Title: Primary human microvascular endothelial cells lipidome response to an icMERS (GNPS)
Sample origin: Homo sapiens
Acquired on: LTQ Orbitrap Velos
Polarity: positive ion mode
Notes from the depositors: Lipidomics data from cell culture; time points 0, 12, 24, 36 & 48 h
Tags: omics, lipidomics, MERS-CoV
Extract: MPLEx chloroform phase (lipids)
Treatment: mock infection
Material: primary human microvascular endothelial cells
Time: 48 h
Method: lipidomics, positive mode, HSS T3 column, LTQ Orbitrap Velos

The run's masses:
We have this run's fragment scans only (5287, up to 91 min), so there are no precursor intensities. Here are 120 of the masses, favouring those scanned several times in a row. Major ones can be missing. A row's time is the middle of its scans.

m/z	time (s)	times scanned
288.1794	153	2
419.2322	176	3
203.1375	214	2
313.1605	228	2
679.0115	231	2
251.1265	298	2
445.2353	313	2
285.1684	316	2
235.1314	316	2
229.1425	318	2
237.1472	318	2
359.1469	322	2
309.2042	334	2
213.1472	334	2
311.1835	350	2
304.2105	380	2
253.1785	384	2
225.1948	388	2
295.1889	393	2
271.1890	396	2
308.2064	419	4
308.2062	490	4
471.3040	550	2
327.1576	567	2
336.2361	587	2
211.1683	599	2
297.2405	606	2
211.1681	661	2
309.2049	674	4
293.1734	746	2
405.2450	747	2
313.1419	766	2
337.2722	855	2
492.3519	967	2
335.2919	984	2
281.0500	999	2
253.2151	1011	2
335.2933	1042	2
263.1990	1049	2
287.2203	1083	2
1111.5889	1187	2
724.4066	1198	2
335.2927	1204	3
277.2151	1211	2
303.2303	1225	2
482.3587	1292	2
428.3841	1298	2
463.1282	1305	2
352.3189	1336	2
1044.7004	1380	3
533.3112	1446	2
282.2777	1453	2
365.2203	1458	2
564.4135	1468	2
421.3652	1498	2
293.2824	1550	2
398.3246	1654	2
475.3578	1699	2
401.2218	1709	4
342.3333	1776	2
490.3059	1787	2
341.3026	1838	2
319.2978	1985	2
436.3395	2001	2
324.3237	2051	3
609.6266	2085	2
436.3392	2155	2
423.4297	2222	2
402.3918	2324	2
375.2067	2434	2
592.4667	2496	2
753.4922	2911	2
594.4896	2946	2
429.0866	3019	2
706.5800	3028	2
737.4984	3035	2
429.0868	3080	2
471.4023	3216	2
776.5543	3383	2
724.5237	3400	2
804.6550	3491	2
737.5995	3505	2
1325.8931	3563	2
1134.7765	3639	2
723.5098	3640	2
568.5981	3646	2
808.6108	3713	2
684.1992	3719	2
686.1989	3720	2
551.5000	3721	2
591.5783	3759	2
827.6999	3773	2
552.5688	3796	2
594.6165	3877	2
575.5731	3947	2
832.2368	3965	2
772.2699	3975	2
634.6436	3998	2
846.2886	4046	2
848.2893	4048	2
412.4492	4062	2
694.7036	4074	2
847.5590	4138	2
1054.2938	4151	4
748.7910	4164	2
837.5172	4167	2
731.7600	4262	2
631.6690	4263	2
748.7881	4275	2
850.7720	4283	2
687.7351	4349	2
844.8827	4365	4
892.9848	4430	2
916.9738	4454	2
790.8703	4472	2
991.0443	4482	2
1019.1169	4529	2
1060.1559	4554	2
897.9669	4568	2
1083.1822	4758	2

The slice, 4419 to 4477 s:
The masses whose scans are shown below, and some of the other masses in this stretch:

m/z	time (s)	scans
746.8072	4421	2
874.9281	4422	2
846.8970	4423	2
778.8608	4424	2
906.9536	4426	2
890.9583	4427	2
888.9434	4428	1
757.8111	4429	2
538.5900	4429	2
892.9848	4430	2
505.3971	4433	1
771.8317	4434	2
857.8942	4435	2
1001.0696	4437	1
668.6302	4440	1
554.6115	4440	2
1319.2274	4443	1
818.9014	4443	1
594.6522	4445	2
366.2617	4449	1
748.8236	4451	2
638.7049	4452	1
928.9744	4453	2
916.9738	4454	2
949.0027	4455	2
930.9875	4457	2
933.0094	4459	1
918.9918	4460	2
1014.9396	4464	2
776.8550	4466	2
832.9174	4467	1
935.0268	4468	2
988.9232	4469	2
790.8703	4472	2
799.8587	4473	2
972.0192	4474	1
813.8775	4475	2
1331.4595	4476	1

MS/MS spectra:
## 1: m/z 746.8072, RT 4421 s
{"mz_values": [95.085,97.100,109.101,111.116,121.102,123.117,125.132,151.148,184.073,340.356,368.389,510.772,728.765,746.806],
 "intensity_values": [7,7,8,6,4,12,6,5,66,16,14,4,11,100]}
Low-mass fragments fit 151.148 C11H19+, 125.132 C9H17+, 123.117 C9H15+, 111.116 C8H15+, 109.101 C8H13+, 97.100 C7H13+, 95.085 C7H11+. Formula: undetermined. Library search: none.

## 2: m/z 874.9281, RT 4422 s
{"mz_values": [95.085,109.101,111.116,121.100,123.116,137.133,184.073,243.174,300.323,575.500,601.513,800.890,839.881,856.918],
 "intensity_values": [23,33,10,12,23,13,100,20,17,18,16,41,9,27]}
Neutral losses: H2O to 856.918. Low-mass fragments fit 123.116 C9H15+, 121.100 C9H13+, 111.116 C8H15+, 109.101 C8H13+, 95.085 C7H11+. Formula: undetermined. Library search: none.

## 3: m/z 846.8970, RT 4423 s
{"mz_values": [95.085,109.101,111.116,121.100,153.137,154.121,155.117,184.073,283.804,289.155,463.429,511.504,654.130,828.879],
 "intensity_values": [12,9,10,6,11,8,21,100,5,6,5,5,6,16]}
Low-mass fragments fit 155.117 C8H15N2O+, 121.100 C9H13+, 111.116 C8H15+, 109.101 C8H13+, 95.085 C7H11+. Formula: undetermined. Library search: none.

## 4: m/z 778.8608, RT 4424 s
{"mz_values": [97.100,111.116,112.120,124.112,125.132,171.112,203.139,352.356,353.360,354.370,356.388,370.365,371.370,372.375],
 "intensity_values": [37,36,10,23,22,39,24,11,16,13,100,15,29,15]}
Low-mass fragments fit 125.132 C9H17+, 124.112 C8H14N+, 111.116 C8H15+, 97.100 C7H13+. Formula: undetermined. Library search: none.

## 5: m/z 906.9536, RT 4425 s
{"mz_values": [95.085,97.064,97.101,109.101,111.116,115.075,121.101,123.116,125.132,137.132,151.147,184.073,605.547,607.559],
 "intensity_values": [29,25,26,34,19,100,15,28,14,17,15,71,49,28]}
Low-mass fragments fit 151.147 C11H19+, 137.132 C10H17+, 125.132 C9H17+, 123.116 C9H15+, 121.101 C9H13+, 115.075 C6H11O2+, 111.116 C8H15+, 109.101 C8H13+, 97.101 C7H13+, 97.064 C6H9O+, 95.085 C7H11+. Formula: undetermined. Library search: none.

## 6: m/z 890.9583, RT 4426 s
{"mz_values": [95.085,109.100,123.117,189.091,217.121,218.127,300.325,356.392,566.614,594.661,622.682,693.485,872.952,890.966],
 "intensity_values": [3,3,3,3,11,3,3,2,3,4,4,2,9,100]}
Neutral losses: H2O to 872.952. Low-mass fragments fit 123.117 C9H15+, 109.100 C8H13+, 95.085 C7H11+. Formula: undetermined. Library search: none.

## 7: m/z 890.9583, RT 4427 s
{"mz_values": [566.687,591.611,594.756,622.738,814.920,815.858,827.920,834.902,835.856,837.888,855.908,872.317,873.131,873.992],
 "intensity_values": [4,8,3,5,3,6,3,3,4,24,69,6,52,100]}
Best ion formula, uncertain: C60H124NO2+. A better scan would help confirm this.

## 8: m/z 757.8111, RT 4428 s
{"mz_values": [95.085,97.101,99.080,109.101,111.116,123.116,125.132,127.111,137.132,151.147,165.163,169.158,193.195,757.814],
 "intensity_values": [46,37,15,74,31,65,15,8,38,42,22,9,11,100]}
Ranked ion formulas (unconfirmed): C53H105O+ 0.82. Top candidate: [M+H]+ of C53H104O. Assuming C53H105O+: fragments: 193.195 C14H25+, 169.158 C11H21O+, 165.163 C12H21+, 151.147 C11H19+, 137.132 C10H17+, 127.111 C8H15O+, 125.132 C9H17+, 123.116 C9H15+, 111.116 C8H15+, 109.101 C8H13+, 99.080 C6H11O+, 97.101 C7H13+, 95.085 C7H11+. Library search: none.

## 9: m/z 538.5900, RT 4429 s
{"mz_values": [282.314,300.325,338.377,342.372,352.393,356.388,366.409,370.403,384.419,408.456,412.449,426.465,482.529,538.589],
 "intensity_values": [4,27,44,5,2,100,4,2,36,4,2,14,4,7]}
Composition C36H76NO+; not identified further.
Peak formulas, by exact mass: 300.325 = C19H42NO+ | 338.377 = C23H48N+ | 342.372 = C22H48NO+ | 356.388 = C23H50NO+ | 384.419 = C25H54NO+ | 426.465 = C28H60NO+ | 538.589 = C36H76NO+ (precursor)

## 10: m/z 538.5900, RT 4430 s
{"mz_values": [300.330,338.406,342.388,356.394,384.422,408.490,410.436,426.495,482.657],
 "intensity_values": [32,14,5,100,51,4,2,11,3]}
Composition C36H76NO+; not identified further. A better scan would help confirm this. Much of the strong signal is not assigned to this ion.

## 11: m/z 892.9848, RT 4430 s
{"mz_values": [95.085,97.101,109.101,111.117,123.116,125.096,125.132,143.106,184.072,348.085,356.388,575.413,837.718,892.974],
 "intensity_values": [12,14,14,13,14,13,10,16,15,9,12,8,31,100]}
Low-mass fragments fit 125.132 C9H17+, 125.096 C8H13O+, 123.116 C9H15+, 111.117 C8H15+, 109.101 C8H13+, 97.101 C7H13+, 95.085 C7H11+. Formula: undetermined. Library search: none.

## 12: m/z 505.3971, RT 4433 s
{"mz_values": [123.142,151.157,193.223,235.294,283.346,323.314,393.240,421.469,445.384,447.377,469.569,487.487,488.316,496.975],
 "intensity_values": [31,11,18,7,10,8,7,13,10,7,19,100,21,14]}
Best ion formula, uncertain: C30H53N2O4+. A better scan would help confirm this.

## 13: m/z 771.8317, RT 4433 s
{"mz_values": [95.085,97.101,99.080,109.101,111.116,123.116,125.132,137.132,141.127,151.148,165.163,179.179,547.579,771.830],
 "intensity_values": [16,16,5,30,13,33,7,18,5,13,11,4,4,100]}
Low-mass fragments fit 165.163 C12H21+, 151.148 C11H19+, 141.127 C9H17O+, 137.132 C10H17+, 125.132 C9H17+, 123.116 C9H15+, 111.116 C8H15+, 109.101 C8H13+, 97.101 C7H13+, 95.085 C7H11+. Formula: undetermined. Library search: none.

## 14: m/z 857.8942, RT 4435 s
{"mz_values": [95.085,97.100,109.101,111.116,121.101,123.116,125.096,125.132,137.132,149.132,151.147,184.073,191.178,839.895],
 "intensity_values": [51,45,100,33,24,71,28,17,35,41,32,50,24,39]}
Low-mass fragments fit 151.147 C11H19+, 149.132 C11H17+, 137.132 C10H17+, 125.132 C9H17+, 125.096 C8H13O+, 123.116 C9H15+, 121.101 C9H13+, 111.116 C8H15+, 109.101 C8H13+, 97.100 C7H13+, 95.085 C7H11+. Formula: undetermined. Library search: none.

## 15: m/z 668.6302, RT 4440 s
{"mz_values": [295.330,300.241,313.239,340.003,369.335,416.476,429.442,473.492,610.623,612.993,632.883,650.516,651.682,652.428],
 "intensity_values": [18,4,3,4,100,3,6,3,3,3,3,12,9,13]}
Best ion formula, uncertain: C45H82NO2+. Much of the strong signal is not assigned to this ion.

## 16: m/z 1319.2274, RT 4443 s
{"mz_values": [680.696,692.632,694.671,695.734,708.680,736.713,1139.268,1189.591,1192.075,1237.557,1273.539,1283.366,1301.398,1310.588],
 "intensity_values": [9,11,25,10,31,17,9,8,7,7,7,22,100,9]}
Best ion formula, uncertain: C90H160NO4+. This ion alone may not settle the call. Much of the strong signal is not assigned to this ion.

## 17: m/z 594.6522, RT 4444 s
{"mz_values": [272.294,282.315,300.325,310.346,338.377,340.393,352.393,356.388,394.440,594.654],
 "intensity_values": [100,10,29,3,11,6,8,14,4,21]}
Composition C40H84NO+; not identified further.
Peak formulas, by exact mass: 272.294 = C17H38NO+ | 282.315 = C19H40N+ | 300.325 = C19H42NO+ | 338.377 = C23H48N+ | 340.393 = C23H50N+ | 352.393 = C24H50N+ | 356.388 = C23H50NO+ | 394.440 = C27H56N+ | 594.654 = C40H84NO+ (precursor)

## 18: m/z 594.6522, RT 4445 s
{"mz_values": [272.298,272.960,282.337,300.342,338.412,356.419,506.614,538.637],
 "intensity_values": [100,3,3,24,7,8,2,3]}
Composition C40H84NO+; not identified further. A better scan would help confirm this. Much of the strong signal is not assigned to this ion.

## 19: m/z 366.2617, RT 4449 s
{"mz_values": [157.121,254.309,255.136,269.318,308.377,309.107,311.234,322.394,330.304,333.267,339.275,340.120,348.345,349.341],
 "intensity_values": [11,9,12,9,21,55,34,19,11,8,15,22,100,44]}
Best ion formula, uncertain: C21H36NO4+. Much of the strong signal is not assigned to this ion.

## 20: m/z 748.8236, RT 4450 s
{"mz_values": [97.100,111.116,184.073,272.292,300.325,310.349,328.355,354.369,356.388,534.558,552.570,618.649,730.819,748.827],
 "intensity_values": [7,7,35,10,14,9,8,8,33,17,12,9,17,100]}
Low-mass fragments fit 111.116 C8H15+, 97.100 C7H13+. Formula: undetermined. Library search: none.

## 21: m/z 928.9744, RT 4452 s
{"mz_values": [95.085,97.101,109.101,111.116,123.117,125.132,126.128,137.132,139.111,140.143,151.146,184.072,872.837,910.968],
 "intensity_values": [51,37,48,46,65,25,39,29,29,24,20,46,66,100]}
Neutral losses: H2O to 910.968. Low-mass fragments fit 140.143 C9H18N+, 139.111 C9H15O+, 137.132 C10H17+, 126.128 C8H16N+, 125.132 C9H17+, 123.117 C9H15+, 111.116 C8H15+, 109.101 C8H13+, 97.101 C7H13+, 95.085 C7H11+. Formula: undetermined. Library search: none.

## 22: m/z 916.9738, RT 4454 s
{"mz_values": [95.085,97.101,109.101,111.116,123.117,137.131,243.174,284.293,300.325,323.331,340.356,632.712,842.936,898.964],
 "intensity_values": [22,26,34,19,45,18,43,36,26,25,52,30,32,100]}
Best ion formula, uncertain: C62H126NO2+.
Peak formulas, by exact mass: 95.085 = C7H11+ | 97.101 = C7H13+ | 109.101 = C8H13+ | 111.116 = C8H15+ | 123.117 = C9H15+ | 137.131 = C10H17+ | 284.293 = C18H38NO+ | 300.325 = C19H42NO+ | 323.331 = C22H43O+ | 340.356 = C22H46NO+ | 842.936 = C59H120N+ (loss of C3H6O2) | 898.964 = C62H124NO+ (loss of H2O)

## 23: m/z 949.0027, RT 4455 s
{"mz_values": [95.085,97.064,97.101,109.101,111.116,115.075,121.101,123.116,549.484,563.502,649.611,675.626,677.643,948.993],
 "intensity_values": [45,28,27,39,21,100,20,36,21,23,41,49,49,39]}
Low-mass fragments fit 123.116 C9H15+, 121.101 C9H13+, 115.075 C6H11O2+, 111.116 C8H15+, 109.101 C8H13+, 97.101 C7H13+, 95.085 C7H11+. Formula: undetermined. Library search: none.

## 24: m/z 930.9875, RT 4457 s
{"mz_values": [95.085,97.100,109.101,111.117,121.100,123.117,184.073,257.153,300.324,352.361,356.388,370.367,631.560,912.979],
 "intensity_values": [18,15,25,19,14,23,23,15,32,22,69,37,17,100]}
Neutral losses: H2O to 912.979. Low-mass fragments fit 123.117 C9H15+, 121.100 C9H13+, 111.117 C8H15+, 109.101 C8H13+, 97.100 C7H13+, 95.085 C7H11+. Formula: undetermined. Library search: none.

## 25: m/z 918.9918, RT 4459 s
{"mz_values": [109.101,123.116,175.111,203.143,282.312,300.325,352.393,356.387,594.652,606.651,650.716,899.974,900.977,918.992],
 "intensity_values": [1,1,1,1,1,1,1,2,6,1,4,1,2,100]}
Low-mass fragments fit 123.116 C9H15+, 109.101 C8H13+. Formula: undetermined. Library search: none.

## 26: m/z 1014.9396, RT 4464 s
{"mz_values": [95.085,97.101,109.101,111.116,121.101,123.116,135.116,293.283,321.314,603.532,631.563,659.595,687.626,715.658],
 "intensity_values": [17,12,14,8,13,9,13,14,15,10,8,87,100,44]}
Lipid: TG 62:3 (C65H120O6, [M+NH4]+). Sum composition; the individual chains are not resolved.
Peak formulas, by exact mass: 95.085 = C7H11+ | 97.101 = C7H13+ | 109.101 = C8H13+ | 111.116 = C8H15+ | 121.101 = C9H13+ | 123.116 = C9H15+ | 135.116 = C10H15+ | 293.283 = C20H37O+ | 321.314 = C22H41O+ | 603.532 = C39H71O4+ | 631.563 = C41H75O4+ | 659.595 = C43H79O4+ | 687.626 = C45H83O4+ | 715.658 = C47H87O4+

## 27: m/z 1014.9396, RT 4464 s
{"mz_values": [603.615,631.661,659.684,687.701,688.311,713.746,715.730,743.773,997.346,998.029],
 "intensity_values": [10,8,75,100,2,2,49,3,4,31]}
C65H124NO6+; most likely C65H120O6 as [M+NH4]+. No structure assigned. A better scan would help confirm this.
Peak formulas, by exact mass: 687.701 = C47H91O2+ | 715.730 = C49H95O2+

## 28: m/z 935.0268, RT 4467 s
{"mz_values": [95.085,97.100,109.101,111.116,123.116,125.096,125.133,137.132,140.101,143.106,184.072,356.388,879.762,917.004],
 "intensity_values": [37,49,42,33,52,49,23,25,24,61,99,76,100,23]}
Low-mass fragments fit 143.106 C8H15O2+, 137.132 C10H17+, 125.096 C8H13O+, 123.116 C9H15+, 111.116 C8H15+, 109.101 C8H13+, 97.100 C7H13+, 95.085 C7H11+. Formula: undetermined. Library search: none.

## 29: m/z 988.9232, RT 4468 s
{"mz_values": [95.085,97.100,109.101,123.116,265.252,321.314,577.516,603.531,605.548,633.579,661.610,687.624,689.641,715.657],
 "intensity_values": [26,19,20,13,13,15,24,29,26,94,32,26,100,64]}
triacylglycerol; TG 60:2; C63H118O6; [M+NH4]+. Sum composition; the individual chains are not resolved.
Peak formulas, by exact mass: 95.085 = C7H11+ | 97.100 = C7H13+ | 109.101 = C8H13+ | 123.116 = C9H15+ | 265.252 = C18H33O+ | 321.314 = C22H41O+ | 577.516 = C37H69O4+ | 603.531 = C39H71O4+ | 605.548 = C39H73O4+ | 633.579 = C41H77O4+ | 661.610 = C43H81O4+ | 687.624 = C45H83O4+ | 689.641 = C45H85O4+ | 715.657 = C47H87O4+

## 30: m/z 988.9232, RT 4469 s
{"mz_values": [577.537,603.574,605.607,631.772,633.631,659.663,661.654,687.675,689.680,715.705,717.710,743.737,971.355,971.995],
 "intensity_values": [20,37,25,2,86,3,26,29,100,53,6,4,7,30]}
Best ion formula, uncertain: C63H122NO6+.

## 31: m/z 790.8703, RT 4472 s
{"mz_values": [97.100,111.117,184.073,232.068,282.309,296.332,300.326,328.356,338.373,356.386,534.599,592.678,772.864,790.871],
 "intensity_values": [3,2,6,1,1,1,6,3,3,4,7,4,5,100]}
Low-mass fragments fit 111.117 C8H15+, 97.100 C7H13+. Formula: undetermined. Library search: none.

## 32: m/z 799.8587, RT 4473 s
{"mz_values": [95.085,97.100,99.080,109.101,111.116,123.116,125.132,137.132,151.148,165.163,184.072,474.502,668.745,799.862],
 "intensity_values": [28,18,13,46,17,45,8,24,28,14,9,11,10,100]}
Low-mass fragments fit 165.163 C12H21+, 151.148 C11H19+, 137.132 C10H17+, 125.132 C9H17+, 123.116 C9H15+, 111.116 C8H15+, 109.101 C8H13+, 97.100 C7H13+, 95.085 C7H11+. Formula: undetermined. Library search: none.

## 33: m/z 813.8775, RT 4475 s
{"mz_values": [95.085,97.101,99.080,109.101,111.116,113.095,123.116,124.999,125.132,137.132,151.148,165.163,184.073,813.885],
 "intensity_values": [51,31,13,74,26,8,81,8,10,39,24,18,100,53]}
Low-mass fragments fit 165.163 C12H21+, 151.148 C11H19+, 137.132 C10H17+, 125.132 C9H17+, 123.116 C9H15+, 111.116 C8H15+, 109.101 C8H13+, 97.101 C7H13+, 95.085 C7H11+. Formula: undetermined. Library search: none.

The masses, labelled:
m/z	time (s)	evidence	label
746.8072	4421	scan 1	not assigned
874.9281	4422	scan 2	not assigned
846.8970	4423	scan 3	not assigned
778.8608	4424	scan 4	not assigned
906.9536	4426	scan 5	not assigned
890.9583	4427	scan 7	tentatively C60H124NO2+
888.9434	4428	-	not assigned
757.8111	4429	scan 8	not assigned
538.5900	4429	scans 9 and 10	C36H76NO+
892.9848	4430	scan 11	not assigned
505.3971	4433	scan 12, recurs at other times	tentatively C30H53N2O4+ (perhaps background, or a peak's tail)
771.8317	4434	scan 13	not assigned
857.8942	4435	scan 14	not assigned
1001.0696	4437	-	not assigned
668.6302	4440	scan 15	tentatively C45H82NO2+ (the spectrum may be mixed)
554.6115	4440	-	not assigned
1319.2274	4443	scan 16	tentatively C90H160NO4+ (the spectrum may be mixed)
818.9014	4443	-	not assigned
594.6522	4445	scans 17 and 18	C40H84NO+
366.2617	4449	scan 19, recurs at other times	tentatively C21H36NO4+ (the spectrum may be mixed) (perhaps background, or a peak's tail)
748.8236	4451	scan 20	not assigned
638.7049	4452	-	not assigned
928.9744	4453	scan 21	not assigned
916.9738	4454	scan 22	tentatively C62H126NO2+
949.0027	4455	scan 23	not assigned
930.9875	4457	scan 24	not assigned
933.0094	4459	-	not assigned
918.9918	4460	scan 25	not assigned
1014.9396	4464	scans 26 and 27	TG 62:3, C65H120O6 [M+NH4]+
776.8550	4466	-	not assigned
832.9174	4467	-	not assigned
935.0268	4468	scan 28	not assigned
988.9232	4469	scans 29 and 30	TG 60:2, C63H118O6 [M+NH4]+
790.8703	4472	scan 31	not assigned
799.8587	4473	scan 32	not assigned
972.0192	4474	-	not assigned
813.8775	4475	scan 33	not assigned
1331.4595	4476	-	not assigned